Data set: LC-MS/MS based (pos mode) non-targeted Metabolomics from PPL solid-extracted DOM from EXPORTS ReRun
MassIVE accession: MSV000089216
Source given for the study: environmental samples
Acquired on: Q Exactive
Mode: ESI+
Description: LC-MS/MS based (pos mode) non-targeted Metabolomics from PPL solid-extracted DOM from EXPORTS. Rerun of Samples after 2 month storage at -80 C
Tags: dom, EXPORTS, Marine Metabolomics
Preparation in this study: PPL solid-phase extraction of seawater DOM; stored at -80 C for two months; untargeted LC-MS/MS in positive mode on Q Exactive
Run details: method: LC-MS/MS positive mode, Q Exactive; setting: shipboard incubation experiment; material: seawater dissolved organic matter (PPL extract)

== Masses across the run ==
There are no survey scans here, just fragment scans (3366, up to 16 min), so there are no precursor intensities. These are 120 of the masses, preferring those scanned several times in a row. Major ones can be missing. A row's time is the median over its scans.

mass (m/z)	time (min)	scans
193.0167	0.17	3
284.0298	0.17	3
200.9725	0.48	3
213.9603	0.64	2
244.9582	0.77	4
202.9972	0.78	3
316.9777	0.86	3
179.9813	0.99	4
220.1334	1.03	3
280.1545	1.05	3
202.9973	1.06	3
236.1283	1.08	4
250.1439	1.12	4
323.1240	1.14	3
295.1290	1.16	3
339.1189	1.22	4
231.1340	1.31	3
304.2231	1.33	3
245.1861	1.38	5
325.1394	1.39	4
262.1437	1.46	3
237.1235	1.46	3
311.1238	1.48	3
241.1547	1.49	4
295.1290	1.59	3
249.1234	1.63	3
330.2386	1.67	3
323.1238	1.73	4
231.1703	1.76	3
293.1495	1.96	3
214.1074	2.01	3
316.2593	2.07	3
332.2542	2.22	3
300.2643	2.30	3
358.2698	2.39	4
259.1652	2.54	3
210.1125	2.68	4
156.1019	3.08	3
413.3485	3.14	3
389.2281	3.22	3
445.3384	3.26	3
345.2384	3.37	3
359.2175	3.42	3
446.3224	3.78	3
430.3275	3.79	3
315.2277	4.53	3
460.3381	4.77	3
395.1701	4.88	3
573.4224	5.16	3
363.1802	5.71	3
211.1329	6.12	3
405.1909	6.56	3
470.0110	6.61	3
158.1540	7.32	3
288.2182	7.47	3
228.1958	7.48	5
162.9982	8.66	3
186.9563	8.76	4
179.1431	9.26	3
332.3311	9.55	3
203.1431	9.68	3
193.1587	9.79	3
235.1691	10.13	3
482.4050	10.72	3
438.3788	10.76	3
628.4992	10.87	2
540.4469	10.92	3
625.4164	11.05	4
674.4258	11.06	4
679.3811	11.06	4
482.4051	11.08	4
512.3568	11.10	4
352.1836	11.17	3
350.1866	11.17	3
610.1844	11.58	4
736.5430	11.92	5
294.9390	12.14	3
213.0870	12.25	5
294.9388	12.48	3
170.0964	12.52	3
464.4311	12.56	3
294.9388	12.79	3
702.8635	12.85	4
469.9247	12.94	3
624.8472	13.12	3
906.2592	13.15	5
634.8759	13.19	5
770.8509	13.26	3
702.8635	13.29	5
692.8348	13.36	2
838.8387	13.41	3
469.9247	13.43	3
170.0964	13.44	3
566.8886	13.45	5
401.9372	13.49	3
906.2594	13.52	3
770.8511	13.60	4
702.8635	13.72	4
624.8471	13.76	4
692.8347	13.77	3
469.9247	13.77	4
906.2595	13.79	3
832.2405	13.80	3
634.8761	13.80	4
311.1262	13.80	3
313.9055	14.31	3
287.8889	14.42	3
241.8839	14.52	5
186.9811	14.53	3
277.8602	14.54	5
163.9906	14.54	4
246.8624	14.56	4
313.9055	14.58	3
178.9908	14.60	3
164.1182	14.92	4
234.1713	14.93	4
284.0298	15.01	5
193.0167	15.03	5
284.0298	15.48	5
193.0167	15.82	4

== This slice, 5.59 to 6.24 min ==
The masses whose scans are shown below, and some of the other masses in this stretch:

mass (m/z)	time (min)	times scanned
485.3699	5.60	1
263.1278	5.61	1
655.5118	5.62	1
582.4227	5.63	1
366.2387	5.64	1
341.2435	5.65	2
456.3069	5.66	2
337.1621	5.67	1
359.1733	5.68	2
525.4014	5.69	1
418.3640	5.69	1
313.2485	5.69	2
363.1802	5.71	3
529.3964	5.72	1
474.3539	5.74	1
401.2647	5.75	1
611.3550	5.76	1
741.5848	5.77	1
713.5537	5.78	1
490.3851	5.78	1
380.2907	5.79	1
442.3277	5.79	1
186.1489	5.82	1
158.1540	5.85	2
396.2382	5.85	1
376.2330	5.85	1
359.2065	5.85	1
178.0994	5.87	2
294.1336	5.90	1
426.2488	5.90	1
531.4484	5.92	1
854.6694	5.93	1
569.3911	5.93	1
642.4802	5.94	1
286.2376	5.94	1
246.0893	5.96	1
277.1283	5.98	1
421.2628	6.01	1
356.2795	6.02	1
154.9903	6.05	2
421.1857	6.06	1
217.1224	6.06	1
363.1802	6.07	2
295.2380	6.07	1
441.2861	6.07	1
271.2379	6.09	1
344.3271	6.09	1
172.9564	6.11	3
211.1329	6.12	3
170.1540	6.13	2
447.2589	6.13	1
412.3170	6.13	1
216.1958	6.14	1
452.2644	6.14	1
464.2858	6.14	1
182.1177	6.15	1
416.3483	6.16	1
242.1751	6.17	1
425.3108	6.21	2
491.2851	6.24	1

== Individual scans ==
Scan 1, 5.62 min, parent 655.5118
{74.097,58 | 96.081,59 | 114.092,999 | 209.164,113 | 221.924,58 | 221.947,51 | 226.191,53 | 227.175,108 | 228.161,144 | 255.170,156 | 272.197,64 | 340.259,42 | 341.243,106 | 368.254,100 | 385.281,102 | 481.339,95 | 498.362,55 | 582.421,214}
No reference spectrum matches. No confident formula. Fragments with one fitting formula: 114.092 C6H12NO+, 96.081 C6H10N+.

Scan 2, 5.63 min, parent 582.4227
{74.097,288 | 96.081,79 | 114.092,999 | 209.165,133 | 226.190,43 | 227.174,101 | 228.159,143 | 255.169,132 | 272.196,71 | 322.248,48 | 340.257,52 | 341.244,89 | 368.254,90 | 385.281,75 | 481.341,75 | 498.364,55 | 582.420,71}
Best ion formula, uncertain: C30H56N5O6+. This ion alone may not settle the call.
Peak formulas, by exact mass:
- 74.097 = C4H12N+
- 96.081 = C6H10N+
- 114.092 = C6H12NO+
- 209.165 = C12H21N2O+
- 228.159 = C12H22NO3+
- 255.169 = C11H21N5O2+•
- 340.257 = C13H34N5O5+
- 341.244 = C18H33N2O4+
- 385.281 = C19H37N4O4+
- 582.420 = C30H56N5O6+ precursor

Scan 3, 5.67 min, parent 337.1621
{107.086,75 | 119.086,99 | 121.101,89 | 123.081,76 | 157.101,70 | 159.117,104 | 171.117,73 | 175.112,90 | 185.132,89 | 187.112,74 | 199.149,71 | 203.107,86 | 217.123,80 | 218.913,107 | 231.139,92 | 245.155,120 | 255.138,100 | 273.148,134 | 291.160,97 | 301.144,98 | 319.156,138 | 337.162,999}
The ion is C16H26NaO6+. Class: Phenol ethers. This ion alone may not settle the call.
Peak formulas, by exact mass:
- 107.086 = C8H11+
- 119.086 = C9H11+
- 121.101 = C9H13+
- 123.081 = C8H11O+
- 157.101 = C12H13+
- 159.117 = C12H15+
- 171.117 = C13H15+
- 175.112 = C12H15O+
- 185.132 = C14H17+
- 187.112 = C13H15O+
- 199.149 = C15H19+
- 203.107 = C13H15O2+
- 217.123 = C14H17O2+
- 231.139 = C15H19O2+
- 245.155 = C16H21O2+
- 337.162 = C16H26NaO6+ precursor

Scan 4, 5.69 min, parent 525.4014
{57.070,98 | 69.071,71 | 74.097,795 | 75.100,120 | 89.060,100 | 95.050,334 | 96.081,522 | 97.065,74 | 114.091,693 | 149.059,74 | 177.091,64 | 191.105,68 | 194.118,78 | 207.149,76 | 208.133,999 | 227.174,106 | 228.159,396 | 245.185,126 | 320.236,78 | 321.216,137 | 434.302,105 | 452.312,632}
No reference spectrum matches. Ranked ion formulas (unconfirmed): C28H53N4O5+, score 0.13. Fragments with one fitting formula: 114.091 C6H12NO+, 97.065 C6H9O+, 96.081 C6H10N+, 95.050 C6H7O+, 89.060 C4H9O2+, 74.097 C4H12N+, 69.071 C5H9+, 57.070 C4H9+.

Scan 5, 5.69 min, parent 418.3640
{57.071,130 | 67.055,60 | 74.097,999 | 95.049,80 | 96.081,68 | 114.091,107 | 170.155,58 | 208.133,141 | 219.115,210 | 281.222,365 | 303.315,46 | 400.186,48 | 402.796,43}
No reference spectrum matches. Ranked ion formulas (unconfirmed): C22H48N3O4+, score 0.28. Fragments with one fitting formula: 114.091 C6H12NO+, 96.081 C6H10N+, 95.049 C6H7O+, 74.097 C4H12N+, 67.055 C5H7+.

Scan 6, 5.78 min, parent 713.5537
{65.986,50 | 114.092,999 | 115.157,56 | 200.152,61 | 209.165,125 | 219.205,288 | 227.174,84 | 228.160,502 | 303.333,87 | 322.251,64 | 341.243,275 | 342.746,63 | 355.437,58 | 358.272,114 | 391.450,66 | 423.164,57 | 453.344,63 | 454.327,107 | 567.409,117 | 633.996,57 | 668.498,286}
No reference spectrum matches. No confident formula. Neutral losses: C2H7N to 668.498. Fragments with one fitting formula: 114.092 C6H12NO+.

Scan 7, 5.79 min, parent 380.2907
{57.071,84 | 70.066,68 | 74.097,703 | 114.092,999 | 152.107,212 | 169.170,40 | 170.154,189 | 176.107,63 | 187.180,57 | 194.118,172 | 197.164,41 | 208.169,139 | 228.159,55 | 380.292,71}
Best ion formula, uncertain: C21H38N3O3+.
Peak formulas, by exact mass:
- 57.071 = C4H9+
- 70.066 = C4H8N+
- 74.097 = C4H12N+
- 114.092 = C6H12NO+
- 152.107 = C9H14NO+
- 169.170 = C10H21N2+
- 170.154 = C10H20NO+
- 176.107 = C11H14NO+
- 187.180 = C10H23N2O+
- 194.118 = C11H16NO2+
- 208.169 = C13H22NO+
- 228.159 = C12H22NO3+
- 380.292 = C21H38N3O3+ precursor

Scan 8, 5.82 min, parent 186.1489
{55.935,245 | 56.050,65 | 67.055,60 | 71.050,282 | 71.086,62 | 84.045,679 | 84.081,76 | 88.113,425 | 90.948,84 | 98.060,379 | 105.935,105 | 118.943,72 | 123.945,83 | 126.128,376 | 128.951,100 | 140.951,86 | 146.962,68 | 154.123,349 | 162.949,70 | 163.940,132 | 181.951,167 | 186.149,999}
C10H20NO2+; most likely C10H19NO2 as [M+H]+. No structure assigned.
Peak formulas, by exact mass:
- 56.050 = C3H6N+
- 67.055 = C5H7+
- 71.050 = C4H7O+
- 71.086 = C5H11+
- 84.045 = C4H6NO+
- 84.081 = C5H10N+
- 88.113 = C5H14N+
- 98.060 = C5H8NO+
- 126.128 = C8H16N+
- 154.123 = C9H16NO+
- 186.149 = C10H20NO2+ precursor

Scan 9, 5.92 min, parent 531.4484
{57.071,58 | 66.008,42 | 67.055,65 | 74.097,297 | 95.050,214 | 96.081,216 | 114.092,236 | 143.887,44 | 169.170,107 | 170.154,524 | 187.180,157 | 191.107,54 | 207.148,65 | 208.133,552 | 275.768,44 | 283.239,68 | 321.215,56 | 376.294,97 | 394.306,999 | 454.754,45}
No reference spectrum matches. No confident formula. Fragments with one fitting formula: 170.154 C10H20NO+, 114.092 C6H12NO+, 96.081 C6H10N+, 95.050 C6H7O+, 74.097 C4H12N+, 67.055 C5H7+.

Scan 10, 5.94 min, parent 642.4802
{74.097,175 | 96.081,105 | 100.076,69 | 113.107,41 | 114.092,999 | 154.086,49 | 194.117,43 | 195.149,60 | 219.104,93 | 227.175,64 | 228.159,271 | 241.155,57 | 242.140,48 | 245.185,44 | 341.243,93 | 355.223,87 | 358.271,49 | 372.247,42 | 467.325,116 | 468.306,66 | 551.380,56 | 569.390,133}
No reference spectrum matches. No confident formula. Fragments with one fitting formula: 114.092 C6H12NO+, 100.076 C5H10NO+, 96.081 C6H10N+, 74.097 C4H12N+.

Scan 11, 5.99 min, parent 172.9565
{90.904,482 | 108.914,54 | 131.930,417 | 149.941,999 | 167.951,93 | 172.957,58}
Likely inorganic or metal-containing ion.

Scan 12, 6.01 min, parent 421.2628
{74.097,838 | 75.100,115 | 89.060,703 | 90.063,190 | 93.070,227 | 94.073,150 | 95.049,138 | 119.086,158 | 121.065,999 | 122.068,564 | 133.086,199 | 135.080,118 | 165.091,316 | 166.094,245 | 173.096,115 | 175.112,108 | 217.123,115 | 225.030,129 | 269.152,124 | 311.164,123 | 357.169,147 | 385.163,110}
Best ion formula, uncertain: C20H38NO8+. Class: Phenol ethers. What was isolated is the M+1 isotope of that ion.

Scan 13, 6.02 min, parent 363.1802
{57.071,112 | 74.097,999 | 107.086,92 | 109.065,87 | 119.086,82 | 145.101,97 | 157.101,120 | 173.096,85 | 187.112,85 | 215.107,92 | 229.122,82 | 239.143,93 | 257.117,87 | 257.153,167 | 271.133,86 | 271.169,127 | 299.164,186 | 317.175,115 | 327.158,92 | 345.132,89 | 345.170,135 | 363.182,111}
C20H27O6+; most likely C20H26O6 as [M+H]+. No structure assigned.

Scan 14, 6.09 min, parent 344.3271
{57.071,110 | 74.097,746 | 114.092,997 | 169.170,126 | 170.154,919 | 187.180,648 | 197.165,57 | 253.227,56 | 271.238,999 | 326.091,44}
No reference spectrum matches. Ranked ion formulas (unconfirmed): C19H42N3O2+, score 0.84. Top candidate: [M+H]+ of C19H41N3O2. Assuming C19H42N3O2+: fragments: 271.238 C15H31N2O2+, 187.180 C10H23N2O+, 170.154 C10H20NO+, 169.170 C10H21N2+, 114.092 C6H12NO+, 74.097 C4H12N+, 57.071 C4H9+.

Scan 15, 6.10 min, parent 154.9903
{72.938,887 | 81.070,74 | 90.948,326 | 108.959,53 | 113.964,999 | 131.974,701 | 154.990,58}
Likely inorganic or metal-containing ion.

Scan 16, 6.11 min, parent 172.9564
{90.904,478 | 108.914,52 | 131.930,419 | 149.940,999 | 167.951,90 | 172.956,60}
Likely inorganic or metal-containing ion.

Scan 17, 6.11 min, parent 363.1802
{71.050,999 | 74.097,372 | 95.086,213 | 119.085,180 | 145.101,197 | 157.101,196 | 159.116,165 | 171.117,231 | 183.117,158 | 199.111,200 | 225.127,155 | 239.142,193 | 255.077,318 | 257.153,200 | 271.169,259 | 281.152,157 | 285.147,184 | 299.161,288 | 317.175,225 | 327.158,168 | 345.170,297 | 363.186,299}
C20H27O6+; most likely C20H26O6 as [M+H]+. No structure assigned.
Peak formulas, by exact mass:
- 71.050 = C4H7O+
- 95.086 = C7H11+
- 119.085 = C9H11+
- 145.101 = C11H13+
- 157.101 = C12H13+
- 159.116 = C12H15+
- 171.117 = C13H15+
- 183.117 = C14H15+
- 199.111 = C14H15O+
- 225.127 = C16H17O+
- 317.175 = C19H25O4+
- 345.170 = C20H25O5+

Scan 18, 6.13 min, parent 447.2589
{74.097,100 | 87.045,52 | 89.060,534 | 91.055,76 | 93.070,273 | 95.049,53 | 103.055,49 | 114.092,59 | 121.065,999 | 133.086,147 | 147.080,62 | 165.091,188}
Tentatively OCCOCCOCCOCCOCCOCCOCCOCCOc1ccccc1 (C22H38O9, [M+H]+). Class: Phenol ethers.
Structure candidates for C22H38O9 [M+H]+, most likely first:
- OCCOCCOCCOCCOCCOCCOCCOCCOc1ccccc1: 0.62
- not listed: 0.38
Peak formulas, by exact mass:
- 87.045 = C4H7O2+
- 89.060 = C4H9O2+
- 91.055 = C7H7+
- 93.070 = C7H9+
- 95.049 = C6H7O+
- 103.055 = C8H7+
- 121.065 = C8H9O+
- 133.086 = C6H13O3+
- 147.080 = C10H11O+
- 165.091 = C10H13O2+

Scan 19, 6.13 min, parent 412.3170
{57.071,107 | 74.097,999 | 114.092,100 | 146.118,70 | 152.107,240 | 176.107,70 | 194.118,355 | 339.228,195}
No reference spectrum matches. Ranked ion formulas (unconfirmed): C22H42N3O4+, score 0.60. Top candidate: [M+H]+ of C22H41N3O4. Assuming C22H42N3O4+: fragment formulas: 339.228 C18H31N2O4+, 194.118 C11H16NO2+, 176.107 C11H14NO+, 152.107 C9H14NO+, 146.118 C7H16NO2+, 114.092 C6H12NO+, 74.097 C4H12N+, 57.071 C4H9+.

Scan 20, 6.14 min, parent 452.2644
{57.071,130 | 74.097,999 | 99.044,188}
Best ion formula, uncertain: C24H38NO7+.
Peak formulas, by exact mass:
- 57.071 = C4H9+
- 74.097 = C4H12N+
- 99.044 = C5H7O2+

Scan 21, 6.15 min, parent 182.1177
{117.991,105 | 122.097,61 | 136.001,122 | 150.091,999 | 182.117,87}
C10H16NO2+; most likely C10H15NO2 as [M+H]+. No structure assigned.
Peak formulas, by exact mass:
- 122.097 = C8H12N+
- 150.091 = C9H12NO+
- 182.117 = C10H16NO2+ precursor

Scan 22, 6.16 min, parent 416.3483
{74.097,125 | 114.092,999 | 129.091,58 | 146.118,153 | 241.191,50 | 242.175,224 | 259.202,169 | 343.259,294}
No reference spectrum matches. Ranked ion formulas (unconfirmed): C22H46N3O4+, score 0.83. Top candidate: [M+H]+ of C22H45N3O4. Assuming C22H46N3O4+: assigned product ions: 343.259 C18H35N2O4+, 259.202 C13H27N2O3+, 242.175 C13H24NO3+, 241.191 C13H25N2O2+, 146.118 C7H16NO2+, 129.091 C7H13O2+, 114.092 C6H12NO+, 74.097 C4H12N+.

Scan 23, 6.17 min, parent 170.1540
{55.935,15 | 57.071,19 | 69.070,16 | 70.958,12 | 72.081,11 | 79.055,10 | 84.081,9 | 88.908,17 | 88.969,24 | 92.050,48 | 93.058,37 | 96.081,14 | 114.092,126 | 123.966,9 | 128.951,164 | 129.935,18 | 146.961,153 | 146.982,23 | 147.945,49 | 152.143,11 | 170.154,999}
The ion is C10H20NO+. Possibly formed in the source.

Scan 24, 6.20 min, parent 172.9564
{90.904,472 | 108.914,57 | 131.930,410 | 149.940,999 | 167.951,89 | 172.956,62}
Likely inorganic or metal-containing ion.

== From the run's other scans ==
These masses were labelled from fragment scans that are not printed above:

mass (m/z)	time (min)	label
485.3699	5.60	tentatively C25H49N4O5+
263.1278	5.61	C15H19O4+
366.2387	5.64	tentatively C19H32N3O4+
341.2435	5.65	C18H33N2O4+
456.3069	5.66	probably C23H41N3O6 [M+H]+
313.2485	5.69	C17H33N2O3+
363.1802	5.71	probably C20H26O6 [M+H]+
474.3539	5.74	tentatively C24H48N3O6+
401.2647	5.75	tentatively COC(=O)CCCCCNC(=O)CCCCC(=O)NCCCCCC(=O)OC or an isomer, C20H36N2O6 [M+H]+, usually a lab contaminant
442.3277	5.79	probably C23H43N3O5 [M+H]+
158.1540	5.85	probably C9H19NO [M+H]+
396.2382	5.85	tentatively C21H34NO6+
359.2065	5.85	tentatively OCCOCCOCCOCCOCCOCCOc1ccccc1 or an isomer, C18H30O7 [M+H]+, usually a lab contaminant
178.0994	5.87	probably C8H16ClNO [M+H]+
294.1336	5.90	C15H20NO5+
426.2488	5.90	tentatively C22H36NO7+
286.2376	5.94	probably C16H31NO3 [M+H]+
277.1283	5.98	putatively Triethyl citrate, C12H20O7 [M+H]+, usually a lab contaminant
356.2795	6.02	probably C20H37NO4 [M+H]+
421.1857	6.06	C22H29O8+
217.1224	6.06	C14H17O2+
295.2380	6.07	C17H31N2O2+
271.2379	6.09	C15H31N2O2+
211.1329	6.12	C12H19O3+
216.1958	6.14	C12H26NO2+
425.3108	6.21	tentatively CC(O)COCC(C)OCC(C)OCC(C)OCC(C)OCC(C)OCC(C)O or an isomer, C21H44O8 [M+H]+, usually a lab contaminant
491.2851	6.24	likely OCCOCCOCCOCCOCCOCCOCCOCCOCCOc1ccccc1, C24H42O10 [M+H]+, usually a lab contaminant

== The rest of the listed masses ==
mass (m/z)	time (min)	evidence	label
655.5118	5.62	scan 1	not assigned
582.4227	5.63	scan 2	tentatively C30H56N5O6+
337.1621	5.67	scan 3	probably C16H26NaO6+
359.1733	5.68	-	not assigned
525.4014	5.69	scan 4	not assigned
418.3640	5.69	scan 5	not assigned
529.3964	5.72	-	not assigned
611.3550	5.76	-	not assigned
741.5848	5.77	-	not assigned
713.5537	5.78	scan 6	not assigned
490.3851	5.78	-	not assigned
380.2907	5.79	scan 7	tentatively C21H38N3O3+
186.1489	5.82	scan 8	probably C10H19NO2 [M+H]+
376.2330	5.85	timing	probably [M+NH4]+ of the molecule that gives 359.2065 (tentatively OCCOCCOCCOCCOCCOCCOc1ccccc1 or an isomer), usually a lab contaminant
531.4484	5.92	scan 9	not assigned
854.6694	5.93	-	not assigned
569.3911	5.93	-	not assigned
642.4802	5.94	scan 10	not assigned
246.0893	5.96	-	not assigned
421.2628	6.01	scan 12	perhaps an isotope peak of C20H38NO8+
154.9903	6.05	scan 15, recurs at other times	probably an inorganic or metal-containing ion (perhaps background, or a peak's tail)
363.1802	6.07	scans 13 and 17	probably C20H26O6 [M+H]+
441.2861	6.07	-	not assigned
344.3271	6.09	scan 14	not assigned
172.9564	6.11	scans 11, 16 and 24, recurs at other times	probably an inorganic or metal-containing ion (perhaps background, or a peak's tail)
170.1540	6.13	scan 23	probably C10H20NO+
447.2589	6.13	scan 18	tentatively OCCOCCOCCOCCOCCOCCOCCOCCOc1ccccc1, C22H38O9 [M+H]+, usually a lab contaminant
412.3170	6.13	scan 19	not assigned
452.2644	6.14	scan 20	tentatively C24H38NO7+
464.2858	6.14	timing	probably [M+NH4]+ of the molecule that gives 447.2589 (tentatively OCCOCCOCCOCCOCCOCCOCCOCCOc1ccccc1), usually a lab contaminant
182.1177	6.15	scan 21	probably C10H15NO2 [M+H]+
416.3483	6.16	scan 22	not assigned
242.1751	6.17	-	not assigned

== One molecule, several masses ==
- At 5.85 min, 2 masses probably come from one molecule, tentatively OCCOCCOCCOCCOCCOCCOc1ccccc1 or an isomer (C18H30O7), usually a lab contaminant: 359.2065 [M+H]+ and 376.2330 [M+NH4]+.
- At 6.13 min, 2 masses probably come from one molecule, tentatively OCCOCCOCCOCCOCCOCCOCCOCCOc1ccccc1 (C22H38O9), usually a lab contaminant: 447.2589 [M+H]+ and 464.2858 [M+NH4]+.